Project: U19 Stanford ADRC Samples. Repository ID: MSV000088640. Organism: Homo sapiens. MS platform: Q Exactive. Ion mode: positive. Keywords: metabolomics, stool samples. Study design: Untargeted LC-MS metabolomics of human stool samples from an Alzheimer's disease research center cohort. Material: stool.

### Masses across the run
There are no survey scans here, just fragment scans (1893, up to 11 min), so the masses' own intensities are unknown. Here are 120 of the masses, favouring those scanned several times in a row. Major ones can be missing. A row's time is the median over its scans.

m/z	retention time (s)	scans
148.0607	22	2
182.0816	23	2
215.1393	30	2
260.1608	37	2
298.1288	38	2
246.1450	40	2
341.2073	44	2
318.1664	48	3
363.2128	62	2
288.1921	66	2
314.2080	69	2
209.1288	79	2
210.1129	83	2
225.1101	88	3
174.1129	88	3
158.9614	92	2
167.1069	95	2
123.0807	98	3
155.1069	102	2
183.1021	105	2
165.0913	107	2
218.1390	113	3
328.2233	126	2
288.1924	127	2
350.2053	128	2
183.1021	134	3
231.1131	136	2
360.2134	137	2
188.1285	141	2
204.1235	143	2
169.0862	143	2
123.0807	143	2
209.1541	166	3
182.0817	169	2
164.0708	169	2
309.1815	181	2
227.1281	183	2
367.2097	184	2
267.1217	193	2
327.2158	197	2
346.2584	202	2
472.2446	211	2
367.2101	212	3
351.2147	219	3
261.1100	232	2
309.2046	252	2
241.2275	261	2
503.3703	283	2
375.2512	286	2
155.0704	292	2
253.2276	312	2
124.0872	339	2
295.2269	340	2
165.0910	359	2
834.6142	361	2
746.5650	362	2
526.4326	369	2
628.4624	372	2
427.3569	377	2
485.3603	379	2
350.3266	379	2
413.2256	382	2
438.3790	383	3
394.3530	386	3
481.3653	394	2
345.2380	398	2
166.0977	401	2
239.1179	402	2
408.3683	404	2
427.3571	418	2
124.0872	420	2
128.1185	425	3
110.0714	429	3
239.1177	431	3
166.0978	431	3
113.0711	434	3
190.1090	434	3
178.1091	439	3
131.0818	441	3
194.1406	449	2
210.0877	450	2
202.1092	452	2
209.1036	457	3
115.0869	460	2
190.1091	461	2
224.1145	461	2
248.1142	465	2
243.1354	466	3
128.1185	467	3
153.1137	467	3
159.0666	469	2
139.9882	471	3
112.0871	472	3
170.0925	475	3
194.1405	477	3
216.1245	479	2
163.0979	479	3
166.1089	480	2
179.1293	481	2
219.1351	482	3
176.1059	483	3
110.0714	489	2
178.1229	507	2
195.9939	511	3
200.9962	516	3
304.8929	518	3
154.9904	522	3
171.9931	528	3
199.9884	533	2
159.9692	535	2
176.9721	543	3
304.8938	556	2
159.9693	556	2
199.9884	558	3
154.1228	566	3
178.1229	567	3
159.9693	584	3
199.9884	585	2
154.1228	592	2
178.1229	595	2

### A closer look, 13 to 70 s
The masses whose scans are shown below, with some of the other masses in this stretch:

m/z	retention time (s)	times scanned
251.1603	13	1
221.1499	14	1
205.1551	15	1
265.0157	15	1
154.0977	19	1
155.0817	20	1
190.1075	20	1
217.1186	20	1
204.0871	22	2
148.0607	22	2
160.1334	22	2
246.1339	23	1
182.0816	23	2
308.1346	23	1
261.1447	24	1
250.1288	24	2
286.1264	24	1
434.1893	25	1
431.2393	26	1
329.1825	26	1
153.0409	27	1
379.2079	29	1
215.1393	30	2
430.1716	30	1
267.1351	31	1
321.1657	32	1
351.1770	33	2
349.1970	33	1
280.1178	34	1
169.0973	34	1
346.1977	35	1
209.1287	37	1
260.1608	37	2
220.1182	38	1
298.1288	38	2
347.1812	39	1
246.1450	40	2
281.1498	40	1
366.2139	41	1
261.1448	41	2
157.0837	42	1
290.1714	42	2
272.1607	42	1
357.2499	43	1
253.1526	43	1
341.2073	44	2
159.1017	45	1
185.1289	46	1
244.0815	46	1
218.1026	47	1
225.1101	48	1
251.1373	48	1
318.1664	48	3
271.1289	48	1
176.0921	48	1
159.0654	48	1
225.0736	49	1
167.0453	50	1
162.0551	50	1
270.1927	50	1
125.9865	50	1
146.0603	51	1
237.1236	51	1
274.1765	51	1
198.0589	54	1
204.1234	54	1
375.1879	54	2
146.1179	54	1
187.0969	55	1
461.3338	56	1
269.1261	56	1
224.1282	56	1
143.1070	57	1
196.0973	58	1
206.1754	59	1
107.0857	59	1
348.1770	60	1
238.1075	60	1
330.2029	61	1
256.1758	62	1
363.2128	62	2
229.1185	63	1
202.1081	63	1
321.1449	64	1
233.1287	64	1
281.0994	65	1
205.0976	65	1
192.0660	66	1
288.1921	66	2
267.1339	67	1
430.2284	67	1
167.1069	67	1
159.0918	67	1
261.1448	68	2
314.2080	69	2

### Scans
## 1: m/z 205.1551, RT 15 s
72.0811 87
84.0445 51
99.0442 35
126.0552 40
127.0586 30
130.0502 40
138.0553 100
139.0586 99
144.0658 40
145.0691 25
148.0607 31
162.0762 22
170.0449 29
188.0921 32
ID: Ion formula probably C9H21N2O3+. Another ion of the same compound would help confirm this. Some main peaks are unassigned, so the spectrum may be mixed.

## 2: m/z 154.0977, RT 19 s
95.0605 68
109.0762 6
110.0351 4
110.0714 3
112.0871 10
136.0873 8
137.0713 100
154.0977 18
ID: [M+H]+ of C7H11N3O, probably N-Acetylhistamine, CC(=O)NCCc1c[nH]cn1. Confidence 0.90.
Fragment ions: 95.0605 C5H7N2+ from *CCc1c[nH]cn1; 109.0762 C6H9N2+ (CH3NO lost); 112.0871 C5H10N3+ (C2H2O lost); 136.0873 C7H10N3+ (H2O lost); 137.0713 C7H9N2O+ (NH3 lost); 154.0977 C7H12N3O+ precursor
Candidates for C7H11N3O [M+H]+, with the chance of each: 0.90 N-Acetylhistamine, CC(=O)NCCc1c[nH]cn1; 0.10 not listed

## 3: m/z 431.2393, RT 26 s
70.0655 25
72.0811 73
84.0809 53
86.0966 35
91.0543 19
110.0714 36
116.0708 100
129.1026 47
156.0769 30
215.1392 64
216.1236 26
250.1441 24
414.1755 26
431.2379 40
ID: Ion formula probably C20H35N2O8+. Another ion of the same compound would help confirm this. Confidence 0.57.
Fragment ions: 70.0655 C4H8N+; 72.0811 C4H10N+; 84.0809 C5H10N+; 86.0966 C5H12N+; 91.0543 C7H7+; 116.0708 C5H10NO2+; 129.1026 C6H13N2O+; 215.1392 C10H19N2O3+; 216.1236 C10H18NO4+; 250.1441 C14H20NO3+; 431.2379 C20H35N2O8+ precursor

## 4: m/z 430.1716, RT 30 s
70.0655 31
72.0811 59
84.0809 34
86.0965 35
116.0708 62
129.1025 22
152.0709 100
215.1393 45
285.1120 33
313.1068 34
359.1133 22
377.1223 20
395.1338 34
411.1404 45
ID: Ion formula probably C19H28NO10+. Confidence 0.57.
Fragment ions: 70.0655 C4H8N+; 72.0811 C4H10N+; 84.0809 C5H10N+; 86.0965 C5H12N+; 116.0708 C5H10NO2+; 152.0709 C8H10NO2+; 285.1120 C17H17O4+; 313.1068 C18H17O5+; 359.1133 C19H19O7+; 377.1223 C19H21O8+ (2 H2O + NH3 lost); 395.1338 C19H23O9+ (H2O + NH3 lost)

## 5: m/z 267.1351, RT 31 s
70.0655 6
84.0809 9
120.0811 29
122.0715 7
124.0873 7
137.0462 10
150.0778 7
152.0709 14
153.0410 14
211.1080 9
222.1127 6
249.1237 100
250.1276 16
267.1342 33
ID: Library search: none. Ranked ion formulas (unconfirmed): C13H19N2O4+, score 0.61. The first would be C13H18N2O4 as [M+H]+. Assuming C13H19N2O4+: assigned ions: 249.1237 C13H17N2O3+, 222.1127 C12H16NO3+, 211.1080 C10H15N2O3+, 152.0709 C8H10NO2+, 120.0811 C8H10N+, 84.0809 C5H10N+, 70.0655 C4H8N+. Losses from the precursor: H2O to 249.1237.

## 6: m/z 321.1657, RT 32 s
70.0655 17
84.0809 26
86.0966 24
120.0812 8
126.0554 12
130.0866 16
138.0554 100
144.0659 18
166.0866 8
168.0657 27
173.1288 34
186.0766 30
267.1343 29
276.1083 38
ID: C13H25N2O7+; most likely C13H24N2O7 as [M+H]+. No structure assigned. Confidence 0.78.
Fragment ions: 70.0655 C4H8N+; 84.0809 C5H10N+; 86.0966 C5H12N+; 120.0812 C8H10N+; 126.0554 C6H8NO2+; 130.0866 C6H12NO2+; 138.0554 C7H8NO2+; 144.0659 C6H10NO3+; 166.0866 C9H12NO2+; 168.0657 C8H10NO3+; 173.1288 C8H17N2O2+; 186.0766 C8H12NO4+; 267.1343 C13H19N2O4+ (3 H2O lost); 276.1083 C11H18NO7+ (C2H7N lost)

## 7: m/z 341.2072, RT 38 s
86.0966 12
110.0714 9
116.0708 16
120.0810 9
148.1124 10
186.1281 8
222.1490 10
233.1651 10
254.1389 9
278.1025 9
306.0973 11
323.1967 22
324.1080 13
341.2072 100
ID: Ion formula probably C17H29N2O5+. Confidence 0.59.
Fragment ions: 86.0966 C5H12N+; 116.0708 C5H10NO2+; 120.0810 C8H10N+; 148.1124 C10H14N+; 186.1281 C13H16N+; 222.1490 C13H20NO2+; 233.1651 C14H21N2O+; 254.1389 C13H20NO4+ (C4H9NO lost); 323.1967 C17H27N2O4+ (H2O lost); 341.2072 C17H29N2O5+ precursor

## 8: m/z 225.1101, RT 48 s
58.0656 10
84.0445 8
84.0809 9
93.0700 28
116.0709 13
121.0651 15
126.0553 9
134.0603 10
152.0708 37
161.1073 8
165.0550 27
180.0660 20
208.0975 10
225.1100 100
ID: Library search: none. Formula: undetermined. Low-mass fragments fit 161.1073 C10H13N2+, 152.0708 C8H10NO2+, 116.0709 C5H10NO2+, 84.0809 C5H10N+, 58.0656 C3H8N+.

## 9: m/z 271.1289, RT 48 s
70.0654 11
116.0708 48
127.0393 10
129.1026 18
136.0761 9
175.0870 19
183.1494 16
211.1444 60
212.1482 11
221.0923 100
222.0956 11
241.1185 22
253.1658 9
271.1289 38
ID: C12H19N2O5+; most likely C12H18N2O5 as [M+H]+. No structure assigned. Confidence 0.78.
Fragment ions: 70.0654 C4H8N+; 116.0708 C5H10NO2+; 127.0393 C6H7O3+; 129.1026 C6H13N2O+; 136.0761 C8H10NO+; 175.0870 C10H11N2O+; 183.1494 C10H19N2O+ (C2O4 lost); 221.0923 C11H13N2O3+; 241.1185 C11H17N2O4+ (CH2O lost); 271.1289 C12H19N2O5+ precursor

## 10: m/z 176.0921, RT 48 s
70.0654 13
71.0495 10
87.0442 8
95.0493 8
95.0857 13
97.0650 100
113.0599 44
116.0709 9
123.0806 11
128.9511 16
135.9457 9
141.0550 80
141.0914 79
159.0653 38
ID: The ion is C7H14NO4+. May be an in-source fragment. Confidence 1.00.
Fragment ions: 71.0495 C4H7O+; 87.0442 C4H7O2+ (C3H7NO2 lost); 95.0493 C6H7O+; 97.0650 C6H9O+ (CH5NO3 lost); 113.0599 C6H9O2+ (CH5NO2 lost); 141.0550 C7H9O3+ (H2O + NH3 lost); 159.0653 C7H11O4+ (NH3 lost)

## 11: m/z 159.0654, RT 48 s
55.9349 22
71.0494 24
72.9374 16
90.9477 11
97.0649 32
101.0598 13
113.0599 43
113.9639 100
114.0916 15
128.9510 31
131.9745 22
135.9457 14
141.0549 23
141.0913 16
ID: C7H11O4+; most likely C7H10O4 as [M+H]+. No structure assigned. Some main peaks are unassigned, so the spectrum may be mixed.

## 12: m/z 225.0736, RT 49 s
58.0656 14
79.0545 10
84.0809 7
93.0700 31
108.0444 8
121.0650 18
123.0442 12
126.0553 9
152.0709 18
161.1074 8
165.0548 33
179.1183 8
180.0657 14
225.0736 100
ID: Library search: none. Formula: undetermined. Low-mass fragments fit 152.0709 C8H10NO2+, 108.0444 C6H6NO+, 93.0700 C7H9+, 79.0545 C6H7+, 58.0656 C3H8N+.

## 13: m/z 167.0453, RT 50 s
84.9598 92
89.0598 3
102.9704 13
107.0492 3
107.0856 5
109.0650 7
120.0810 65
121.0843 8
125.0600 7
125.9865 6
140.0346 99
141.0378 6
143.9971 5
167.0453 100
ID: C7H7N2O3+; most likely C7H6N2O3 as [M+H]+. No structure assigned.

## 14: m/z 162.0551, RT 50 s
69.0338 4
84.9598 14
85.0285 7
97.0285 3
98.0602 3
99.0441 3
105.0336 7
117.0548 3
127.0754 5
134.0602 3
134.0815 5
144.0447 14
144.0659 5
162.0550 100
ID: The ion is C9H8NO2+.

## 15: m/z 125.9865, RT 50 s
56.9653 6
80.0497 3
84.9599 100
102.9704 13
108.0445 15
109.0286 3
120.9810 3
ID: Reads as calcium adduct ion (CaC3H4NO2+). Confidence 0.65.

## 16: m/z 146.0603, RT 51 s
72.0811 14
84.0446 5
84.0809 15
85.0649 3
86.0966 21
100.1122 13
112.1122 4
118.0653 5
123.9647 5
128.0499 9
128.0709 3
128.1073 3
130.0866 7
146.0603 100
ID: The ion is C9H8NO+. This scan alone may not settle the call.

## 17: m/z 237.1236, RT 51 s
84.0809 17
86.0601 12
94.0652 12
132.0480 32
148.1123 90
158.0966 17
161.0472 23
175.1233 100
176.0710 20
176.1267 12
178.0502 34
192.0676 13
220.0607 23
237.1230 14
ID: The ion is C12H17N2O3+. Confidence 0.98.
Fragment ions: 84.0809 C5H10N+; 86.0601 C4H8NO+; 94.0652 C6H8N+; 148.1123 C10H14N+ (C2H3NO3 lost); 158.0966 C11H12N+ (CH5NO3 lost); 161.0472 C9H7NO2+•; 175.1233 C11H15N2+ (CH2O3 lost); 176.0710 C10H10NO2+ (C2H7NO lost); 178.0502 C9H8NO3+ (C3H9N lost); 237.1230 C12H17N2O3+ precursor
Candidates for C12H18N2O4 [M+H-H2O]+, with the chance of each: 0.15 pyrraline, NC(CCCCn1c(C=O)ccc1CO)C(=O)O; 0.85 not listed

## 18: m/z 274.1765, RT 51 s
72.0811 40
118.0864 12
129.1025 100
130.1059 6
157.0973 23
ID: C12H24N3O4+; most likely C12H23N3O4 as [M+H]+. No structure assigned. Confidence 1.00.
Fragment ions: 72.0811 C4H10N+; 118.0864 C5H12NO2+; 129.1025 C6H13N2O+; 157.0973 C7H13N2O2+
Candidates for C12H23N3O4 [M+H]+, with the chance of each: 0.45 Gly-Val-Val, CC(C)C(NC(=O)C(NC(=O)CN)C(C)C)C(=O)O; 0.05 Val-Gly-Val, CC(C)C(N)C(=O)NCC(=O)NC(C(=O)O)C(C)C; 0.50 not listed

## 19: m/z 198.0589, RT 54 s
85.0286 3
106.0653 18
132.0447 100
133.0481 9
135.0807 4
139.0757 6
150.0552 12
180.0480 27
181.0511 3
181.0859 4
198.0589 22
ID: Ion formula probably C9H12NO2S+. Confidence 0.60.
Fragment ions: 106.0653 C7H8N+ (C2H4O2S lost); 132.0447 C8H6NO+; 139.0757 C8H11O2+ (CHNS lost); 150.0552 C8H8NO2+ (CH4S lost); 180.0480 C9H10NOS+ (H2O lost); 198.0589 C9H12NO2S+ precursor

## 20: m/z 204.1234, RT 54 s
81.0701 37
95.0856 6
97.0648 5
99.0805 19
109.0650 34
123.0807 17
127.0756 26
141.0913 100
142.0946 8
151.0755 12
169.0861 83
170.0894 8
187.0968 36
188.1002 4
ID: C9H18NO4+; most likely C9H14O4 as [M+NH4]+. No structure assigned. Confidence 0.93.
Fragment ions: 81.0701 C6H9+; 95.0856 C7H11+; 97.0648 C6H9O+; 99.0805 C6H11O+; 109.0650 C7H9O+; 123.0807 C8H11O+; 127.0756 C7H11O2+ (C2H7NO2 lost); 141.0913 C8H13O2+ (CH5NO2 lost); 151.0755 C9H11O2+ (2 H2O + NH3 lost); 169.0861 C9H13O3+ (H2O + NH3 lost); 187.0968 C9H15O4+ (NH3 lost)

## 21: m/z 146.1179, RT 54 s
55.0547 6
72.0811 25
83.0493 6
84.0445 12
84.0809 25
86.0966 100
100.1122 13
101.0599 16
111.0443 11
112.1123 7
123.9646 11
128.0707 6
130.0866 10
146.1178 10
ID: The ion is C7H16NO2+. Confidence 1.00. Likely class: Carboxylic acids and derivatives.
Fragment ions: 55.0547 C4H7+ (C3H9NO2 lost); 72.0811 C4H10N+ (C3H6O2 lost); 83.0493 C5H7O+; 84.0445 C4H6NO+; 84.0809 C5H10N+ (C2H6O2 lost); 86.0966 C5H12N+ (C2H4O2 lost); 100.1122 C6H14N+ (CH2O2 lost); 101.0599 C5H9O2+ (C2H7N lost); 130.0866 C6H12NO2+ (CH4 lost); 146.1178 C7H16NO2+ precursor

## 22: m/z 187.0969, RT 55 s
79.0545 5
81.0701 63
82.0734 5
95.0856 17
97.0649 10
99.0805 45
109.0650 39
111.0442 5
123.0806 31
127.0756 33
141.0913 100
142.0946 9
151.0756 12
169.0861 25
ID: Elutes with scan 20, and together they fit one molecule, C9H14O4, as [M+NH4]+ there and [M+H]+ here. The ion is then C9H15O4+.
Fragment ions: 79.0545 C6H7+; 81.0701 C6H9+; 95.0856 C7H11+ (C2H4O4 lost); 97.0649 C6H9O+ (C3H6O3 lost); 99.0805 C6H11O+ (C3H4O3 lost); 109.0650 C7H9O+ (C2H6O3 lost); 111.0442 C6H7O2+ (C3H8O2 lost); 123.0806 C8H11O+ (CH2O2 + H2O lost); 127.0756 C7H11O2+ (C2H4O2 lost); 141.0913 C8H13O2+ (CH2O2 lost); 151.0756 C9H11O2+ (2 H2O lost); 169.0861 C9H13O3+ (H2O lost)

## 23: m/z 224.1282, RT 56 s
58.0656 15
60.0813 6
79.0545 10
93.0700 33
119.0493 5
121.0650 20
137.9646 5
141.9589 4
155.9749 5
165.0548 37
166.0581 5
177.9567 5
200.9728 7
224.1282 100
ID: The ion is C12H18NO3+. Confidence 1.00.
Fragment ions: 58.0656 C3H8N+; 60.0813 C3H10N+; 79.0545 C6H7+; 93.0700 C7H9+; 119.0493 C8H7O+; 121.0650 C8H9O+; 165.0548 C9H9O3+ (C3H9N lost); 224.1282 C12H18NO3+ precursor

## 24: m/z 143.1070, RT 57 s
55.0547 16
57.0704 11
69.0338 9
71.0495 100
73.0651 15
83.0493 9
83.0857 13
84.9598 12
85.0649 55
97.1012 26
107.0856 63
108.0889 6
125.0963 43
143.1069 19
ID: The ion is C8H15O2+. Confidence 1.00.
Fragment ions: 55.0547 C4H7+ (C4H8O2 lost); 57.0704 C4H9+ (C4H6O2 lost); 69.0338 C4H5O+ (C4H10O lost); 71.0495 C4H7O+ (C4H8O lost); 73.0651 C4H9O+ (C4H6O lost); 83.0493 C5H7O+ (C3H8O lost); 83.0857 C6H11+ (C2H4O2 lost); 85.0649 C5H9O+ (C3H6O lost); 97.1012 C7H13+ (CH2O2 lost); 107.0856 C8H11+ (2 H2O lost); 125.0963 C8H13O+ (H2O lost); 143.1069 C8H15O2+ precursor

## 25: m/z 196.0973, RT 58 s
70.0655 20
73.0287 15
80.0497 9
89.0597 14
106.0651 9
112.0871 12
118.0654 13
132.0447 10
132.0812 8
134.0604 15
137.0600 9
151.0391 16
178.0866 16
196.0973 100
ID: The ion is C10H14NO3+. Confidence 0.98.
Fragment ions: 70.0655 C4H8N+; 73.0287 C3H5O2+; 80.0497 C5H6N+; 89.0597 C4H9O2+; 106.0651 C7H8N+ (C3H6O3 lost); 118.0654 C8H8N+ (C2H6O3 lost); 132.0447 C8H6NO+; 132.0812 C9H10N+ (CH2O2 + H2O lost); 134.0604 C8H8NO+ (C2H6O2 lost); 137.0600 C8H9O2+ (C2H5NO lost); 151.0391 C8H7O3+ (C2H7N lost); 178.0866 C10H12NO2+ (H2O lost); 196.0973 C10H14NO3+ precursor

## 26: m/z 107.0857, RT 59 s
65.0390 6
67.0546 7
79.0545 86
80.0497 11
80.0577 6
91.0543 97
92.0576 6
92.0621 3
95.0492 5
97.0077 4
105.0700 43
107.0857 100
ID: The ion is C8H11+. Confidence 1.00.
Fragment ions: 65.0390 C5H5+ (C3H6 lost); 67.0546 C5H7+ (C3H4 lost); 79.0545 C6H7+ (C2H4 lost); 91.0543 C7H7+ (CH4 lost); 107.0857 C8H11+ precursor

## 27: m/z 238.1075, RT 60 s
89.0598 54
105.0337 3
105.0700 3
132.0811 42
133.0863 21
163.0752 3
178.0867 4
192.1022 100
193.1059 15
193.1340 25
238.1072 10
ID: C12H16NO4+; most likely C12H15NO4 as [M+H]+. No structure assigned. Confidence 0.99.
Fragment ions: 89.0598 C4H9O2+; 132.0811 C9H10N+; 192.1022 C11H14NO2+ (CH2O2 lost); 238.1072 C12H16NO4+ precursor

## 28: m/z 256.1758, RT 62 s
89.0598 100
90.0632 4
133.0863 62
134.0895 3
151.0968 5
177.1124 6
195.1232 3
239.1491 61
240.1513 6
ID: [M+NH4]+ of C10H22O6: pentaethylene glycol, OCCOCCOCCOCCOCCO. Confidence 0.91. Likely class: Organooxygen compounds.
Fragment ions: 89.0598 C4H9O2+ from *CCOCCO; 133.0863 C6H13O3+ from *CCOCCOCCO; 151.0968 C6H15O4+ from *OCCOCCOCCO; 177.1124 C8H17O4+ from *CCOCCOCCOCCO; 239.1491 C10H23O6+ (NH3 lost)
Candidates for C10H22O6 [M+NH4]+, with the chance of each: 0.91 pentaethylene glycol, OCCOCCOCCOCCOCCO; 0.09 not listed

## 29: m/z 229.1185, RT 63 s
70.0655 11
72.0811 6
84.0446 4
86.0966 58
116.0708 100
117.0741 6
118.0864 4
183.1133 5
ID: C10H17N2O4+; most likely C10H16N2O4 as [M+H]+. No structure assigned. Confidence 0.90. Likely class: Carboxylic acids and derivatives.
Fragment ions: 70.0655 C4H8N+; 72.0811 C4H10N+; 84.0446 C4H6NO+; 86.0966 C5H12N+; 116.0708 C5H10NO2+; 183.1133 C9H15N2O2+ (CH2O2 lost)
Candidates for C10H16N2O4 [M+H]+, with the chance of each: 0.24 Pyroglutamylvaline, CC(C)C(NC(=O)C1CCC(=O)N1)C(=O)O; 0.03 Hydroxyprolyl-Proline, O=C(O)C1CCCN1C(=O)C1CC(O)CN1; 0.03 CC(C)C(N)C(=O)N1C(=O)CCC1C(=O)O; 0.70 not listed

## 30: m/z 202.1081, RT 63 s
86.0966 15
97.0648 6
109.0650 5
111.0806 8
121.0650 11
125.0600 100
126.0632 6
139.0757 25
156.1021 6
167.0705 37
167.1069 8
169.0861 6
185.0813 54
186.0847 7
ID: The ion is C9H16NO4+. Confidence 1.00.
Fragment ions: 97.0648 C6H9O+; 109.0650 C7H9O+ (C2H7NO3 lost); 111.0806 C7H11O+ (C2H5NO3 lost); 121.0650 C8H9O+; 125.0600 C7H9O2+ (C2H7NO2 lost); 139.0757 C8H11O2+ (CH5NO2 lost); 156.1021 C8H14NO2+ (CH2O2 lost); 167.0705 C9H11O3+ (H2O + NH3 lost); 185.0813 C9H13O4+ (NH3 lost)

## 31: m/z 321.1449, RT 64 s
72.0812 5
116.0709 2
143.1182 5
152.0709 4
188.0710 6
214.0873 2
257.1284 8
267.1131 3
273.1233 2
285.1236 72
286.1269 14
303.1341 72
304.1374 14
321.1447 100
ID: C16H21N2O5+; most likely C16H20N2O5 as [M+H]+. No structure assigned. Confidence 0.78.
Fragment ions: 72.0812 C4H10N+; 143.1182 C7H15N2O+; 152.0709 C8H10NO2+; 188.0710 C11H10NO2+; 257.1284 C15H17N2O2+ (CH2O2 + H2O lost); 267.1131 C16H15N2O2+ (3 H2O lost); 285.1236 C16H17N2O3+ (2 H2O lost); 303.1341 C16H19N2O4+ (H2O lost); 321.1447 C16H21N2O5+ precursor
Candidates for C16H20N2O5 [M+H]+, with the chance of each: 0.33 Cc1ncc(CO)c(Cc2nc(C)c(O)c(CO)c2CO)c1O; 0.13 CC1=C(O)C(=CO)C(CO)=CN1Cc1cnc(C)c(O)c1CO; 0.08 Cc1ncc(CO)c(CO)c1Oc1c(C)ncc(CO)c1CO; 0.04 Cc1ncc(Cc2nc(C)c(O)c(CO)c2CO)c(CO)c1O; 0.03 Cc1ncc(COCc2c(CO)cnc(C)c2O)c(CO)c1O; 0.39 not listed

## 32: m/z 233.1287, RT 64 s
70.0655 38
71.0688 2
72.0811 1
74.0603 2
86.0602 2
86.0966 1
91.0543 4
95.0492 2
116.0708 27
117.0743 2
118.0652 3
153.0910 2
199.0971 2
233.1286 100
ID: The ion is C13H17N2O2+. Confidence 0.99.
Fragment ions: 70.0655 C4H8N+; 74.0603 C3H8NO+; 86.0602 C4H8NO+; 91.0543 C7H7+; 95.0492 C6H7O+; 116.0708 C5H10NO2+; 118.0652 C8H8N+; 153.0910 C9H13O2+ (C4H4N2 lost); 233.1286 C13H17N2O2+ precursor

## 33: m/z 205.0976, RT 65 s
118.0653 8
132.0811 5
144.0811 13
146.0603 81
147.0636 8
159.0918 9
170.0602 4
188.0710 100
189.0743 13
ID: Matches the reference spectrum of Tryptophan. Formula C11H12N2O2, ion [M+H]+, structure NC(Cc1c[nH]c2ccccc12)C(=O)O. Ambiguous: O=C(O)CNCc1c[nH]c2ccccc12 fits too.
Fragment ions: 118.0653 C8H8N+ (C3H5NO2 lost); 132.0811 C9H10N+ (C2H3NO2 lost); 144.0811 C10H10N+ (CH3NO2 lost); 146.0603 C9H8NO+ (C2H5NO lost); 159.0918 C10H11N2+ (CH2O2 lost); 170.0602 C11H8NO+ (H2O + NH3 lost); 188.0710 C11H10NO2+ (NH3 lost)

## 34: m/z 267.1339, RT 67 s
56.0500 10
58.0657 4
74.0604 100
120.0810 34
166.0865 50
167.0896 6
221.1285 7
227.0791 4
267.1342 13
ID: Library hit: H-Thr-Phe-OH; C13H18N2O4; [M+H]+; CC(O)C(N)C(=O)NC(Cc1ccccc1)C(=O)O.
Fragment ions: 56.0500 C3H6N+; 58.0657 C3H8N+; 74.0604 C3H8NO+; 120.0810 C8H10N+ phenylalanine immonium; 166.0865 C9H12NO2+ from *NC(Cc1ccccc1)C(=O)O; 221.1285 C12H17N2O2+ (CH2O2 lost); 267.1342 C13H19N2O4+ precursor

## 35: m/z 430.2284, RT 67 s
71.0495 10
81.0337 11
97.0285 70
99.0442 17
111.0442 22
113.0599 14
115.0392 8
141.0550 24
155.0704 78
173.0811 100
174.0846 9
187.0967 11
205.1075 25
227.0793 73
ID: The ion is C17H36NO11+. Confidence 0.98.
Fragment ions: 71.0495 C4H7O+; 81.0337 C5H5O+; 97.0285 C5H5O2+; 99.0442 C5H7O2+; 111.0442 C6H7O2+; 113.0599 C6H9O2+; 115.0392 C5H7O3+; 141.0550 C7H9O3+; 155.0704 C8H11O3+; 173.0811 C8H13O4+; 187.0967 C9H15O4+; 205.1075 C9H17O5+; 227.0793 C10H13NO5+•

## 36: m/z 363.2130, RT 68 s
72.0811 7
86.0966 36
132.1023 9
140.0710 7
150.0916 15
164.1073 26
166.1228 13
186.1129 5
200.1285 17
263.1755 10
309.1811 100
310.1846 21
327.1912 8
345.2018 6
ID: C16H31N2O7+; most likely C16H30N2O7 as [M+H]+. No structure assigned. Confidence 0.96.
Fragment ions: 72.0811 C4H10N+; 86.0966 C5H12N+; 132.1023 C6H14NO2+; 140.0710 C7H10NO2+; 150.0916 C9H12NO+; 164.1073 C10H14NO+; 166.1228 C10H16NO+; 186.1129 C9H16NO3+; 200.1285 C10H18NO3+; 263.1755 C15H23N2O2+; 309.1811 C16H25N2O4+ (3 H2O lost); 327.1912 C16H27N2O5+ (2 H2O lost); 345.2018 C16H29N2O6+ (H2O lost)

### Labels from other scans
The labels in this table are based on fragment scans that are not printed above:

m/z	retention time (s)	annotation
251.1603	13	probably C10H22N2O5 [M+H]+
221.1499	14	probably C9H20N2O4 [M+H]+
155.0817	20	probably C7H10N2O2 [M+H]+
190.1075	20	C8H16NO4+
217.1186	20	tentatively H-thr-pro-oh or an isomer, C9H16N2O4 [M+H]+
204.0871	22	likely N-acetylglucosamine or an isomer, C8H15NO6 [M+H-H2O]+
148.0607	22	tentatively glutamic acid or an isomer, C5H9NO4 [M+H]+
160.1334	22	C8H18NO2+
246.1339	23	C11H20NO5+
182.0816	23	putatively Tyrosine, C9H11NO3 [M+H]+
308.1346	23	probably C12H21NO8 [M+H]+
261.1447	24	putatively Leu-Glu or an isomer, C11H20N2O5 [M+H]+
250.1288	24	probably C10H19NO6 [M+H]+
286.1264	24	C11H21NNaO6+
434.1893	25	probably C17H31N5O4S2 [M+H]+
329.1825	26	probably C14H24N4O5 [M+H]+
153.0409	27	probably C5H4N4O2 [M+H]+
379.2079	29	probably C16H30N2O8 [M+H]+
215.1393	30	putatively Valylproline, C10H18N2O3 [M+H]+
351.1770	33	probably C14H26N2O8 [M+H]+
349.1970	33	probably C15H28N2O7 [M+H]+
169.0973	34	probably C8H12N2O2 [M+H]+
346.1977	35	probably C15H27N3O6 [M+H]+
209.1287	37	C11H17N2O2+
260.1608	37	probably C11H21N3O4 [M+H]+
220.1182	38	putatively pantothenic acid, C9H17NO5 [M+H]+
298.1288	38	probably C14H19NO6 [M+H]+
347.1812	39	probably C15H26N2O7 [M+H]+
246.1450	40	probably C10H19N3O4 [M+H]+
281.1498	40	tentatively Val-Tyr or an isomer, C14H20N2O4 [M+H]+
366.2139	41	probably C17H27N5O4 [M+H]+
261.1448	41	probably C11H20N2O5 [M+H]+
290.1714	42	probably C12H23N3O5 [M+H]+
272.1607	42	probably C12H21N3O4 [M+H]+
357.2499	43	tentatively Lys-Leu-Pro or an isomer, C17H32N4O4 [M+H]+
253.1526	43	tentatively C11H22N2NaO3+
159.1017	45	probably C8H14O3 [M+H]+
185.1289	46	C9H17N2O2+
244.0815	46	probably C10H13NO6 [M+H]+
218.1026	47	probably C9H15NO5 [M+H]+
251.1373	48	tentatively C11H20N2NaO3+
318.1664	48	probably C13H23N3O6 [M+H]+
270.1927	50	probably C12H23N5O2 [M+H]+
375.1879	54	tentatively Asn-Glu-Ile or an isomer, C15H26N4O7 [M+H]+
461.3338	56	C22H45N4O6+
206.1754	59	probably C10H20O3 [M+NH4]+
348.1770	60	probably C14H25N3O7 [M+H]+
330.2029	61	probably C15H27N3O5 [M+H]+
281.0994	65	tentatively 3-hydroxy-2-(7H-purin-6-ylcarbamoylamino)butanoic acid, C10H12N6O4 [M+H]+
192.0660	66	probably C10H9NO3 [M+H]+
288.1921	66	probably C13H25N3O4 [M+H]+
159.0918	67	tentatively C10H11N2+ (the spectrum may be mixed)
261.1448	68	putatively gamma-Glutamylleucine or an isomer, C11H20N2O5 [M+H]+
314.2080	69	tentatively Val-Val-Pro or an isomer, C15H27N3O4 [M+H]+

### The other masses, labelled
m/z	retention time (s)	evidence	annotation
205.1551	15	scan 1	tentatively C9H21N2O3+ (the spectrum may be mixed)
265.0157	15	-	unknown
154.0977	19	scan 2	likely N-Acetylhistamine, C7H11N3O [M+H]+
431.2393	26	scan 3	tentatively C20H35N2O8+
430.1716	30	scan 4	tentatively C19H28NO10+
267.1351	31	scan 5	unknown
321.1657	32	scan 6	probably C13H24N2O7 [M+H]+
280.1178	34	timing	probably [M+H-H2O]+ of the molecule that gives 298.1288 (C14H19NO6)
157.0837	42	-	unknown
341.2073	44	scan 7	tentatively C17H29N2O5+
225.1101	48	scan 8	unknown
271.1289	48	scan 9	probably C12H18N2O5 [M+H]+
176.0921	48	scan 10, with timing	probably [M+NH4]+ of the molecule that gives 159.0654 (C7H10O4)
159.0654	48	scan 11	probably C7H10O4 [M+H]+ (the spectrum may be mixed)
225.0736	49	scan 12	unknown
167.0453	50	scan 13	probably C7H6N2O3 [M+H]+
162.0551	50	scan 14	probably C9H8NO2+
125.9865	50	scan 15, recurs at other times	probably a calcium adduct ion (perhaps background, or a peak's tail)
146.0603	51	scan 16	probably C9H8NO+
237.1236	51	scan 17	C12H17N2O3+
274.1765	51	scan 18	probably C12H23N3O4 [M+H]+
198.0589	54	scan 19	tentatively C9H12NO2S+
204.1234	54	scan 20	probably C9H14O4 [M+NH4]+
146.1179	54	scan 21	C7H16NO2+
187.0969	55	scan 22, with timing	probably [M+H]+ of the molecule that gives 204.1234 (C9H14O4)
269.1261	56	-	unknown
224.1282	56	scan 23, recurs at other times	C12H18NO3+ (perhaps background, or a peak's tail)
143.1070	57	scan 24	C8H15O2+
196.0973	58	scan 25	C10H14NO3+
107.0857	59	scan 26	C8H11+
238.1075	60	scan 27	probably C12H15NO4 [M+H]+
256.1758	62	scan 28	pentaethylene glycol, C10H22O6 [M+NH4]+, usually a lab contaminant
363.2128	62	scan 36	probably C16H30N2O7 [M+H]+
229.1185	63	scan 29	probably C10H16N2O4 [M+H]+
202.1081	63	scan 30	C9H16NO4+
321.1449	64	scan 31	probably C16H20N2O5 [M+H]+
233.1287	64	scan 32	C13H17N2O2+
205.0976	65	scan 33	putatively Tryptophan or an isomer, C11H12N2O2 [M+H]+
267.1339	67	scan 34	putatively H-Thr-Phe-OH, C13H18N2O4 [M+H]+
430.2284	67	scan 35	C17H36NO11+
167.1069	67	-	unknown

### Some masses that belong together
- At 38 s, 2 masses probably come from one molecule, C14H19NO6: 298.1288 [M+H]+ and 280.1178 [M+H-H2O]+.
- At 48 s, 2 masses probably come from one molecule, C7H10O4: 159.0654 [M+H]+ and 176.0921 [M+NH4]+.
- At 54 s, 2 masses probably come from one molecule, C9H14O4: 204.1234 [M+NH4]+ and 187.0969 [M+H]+.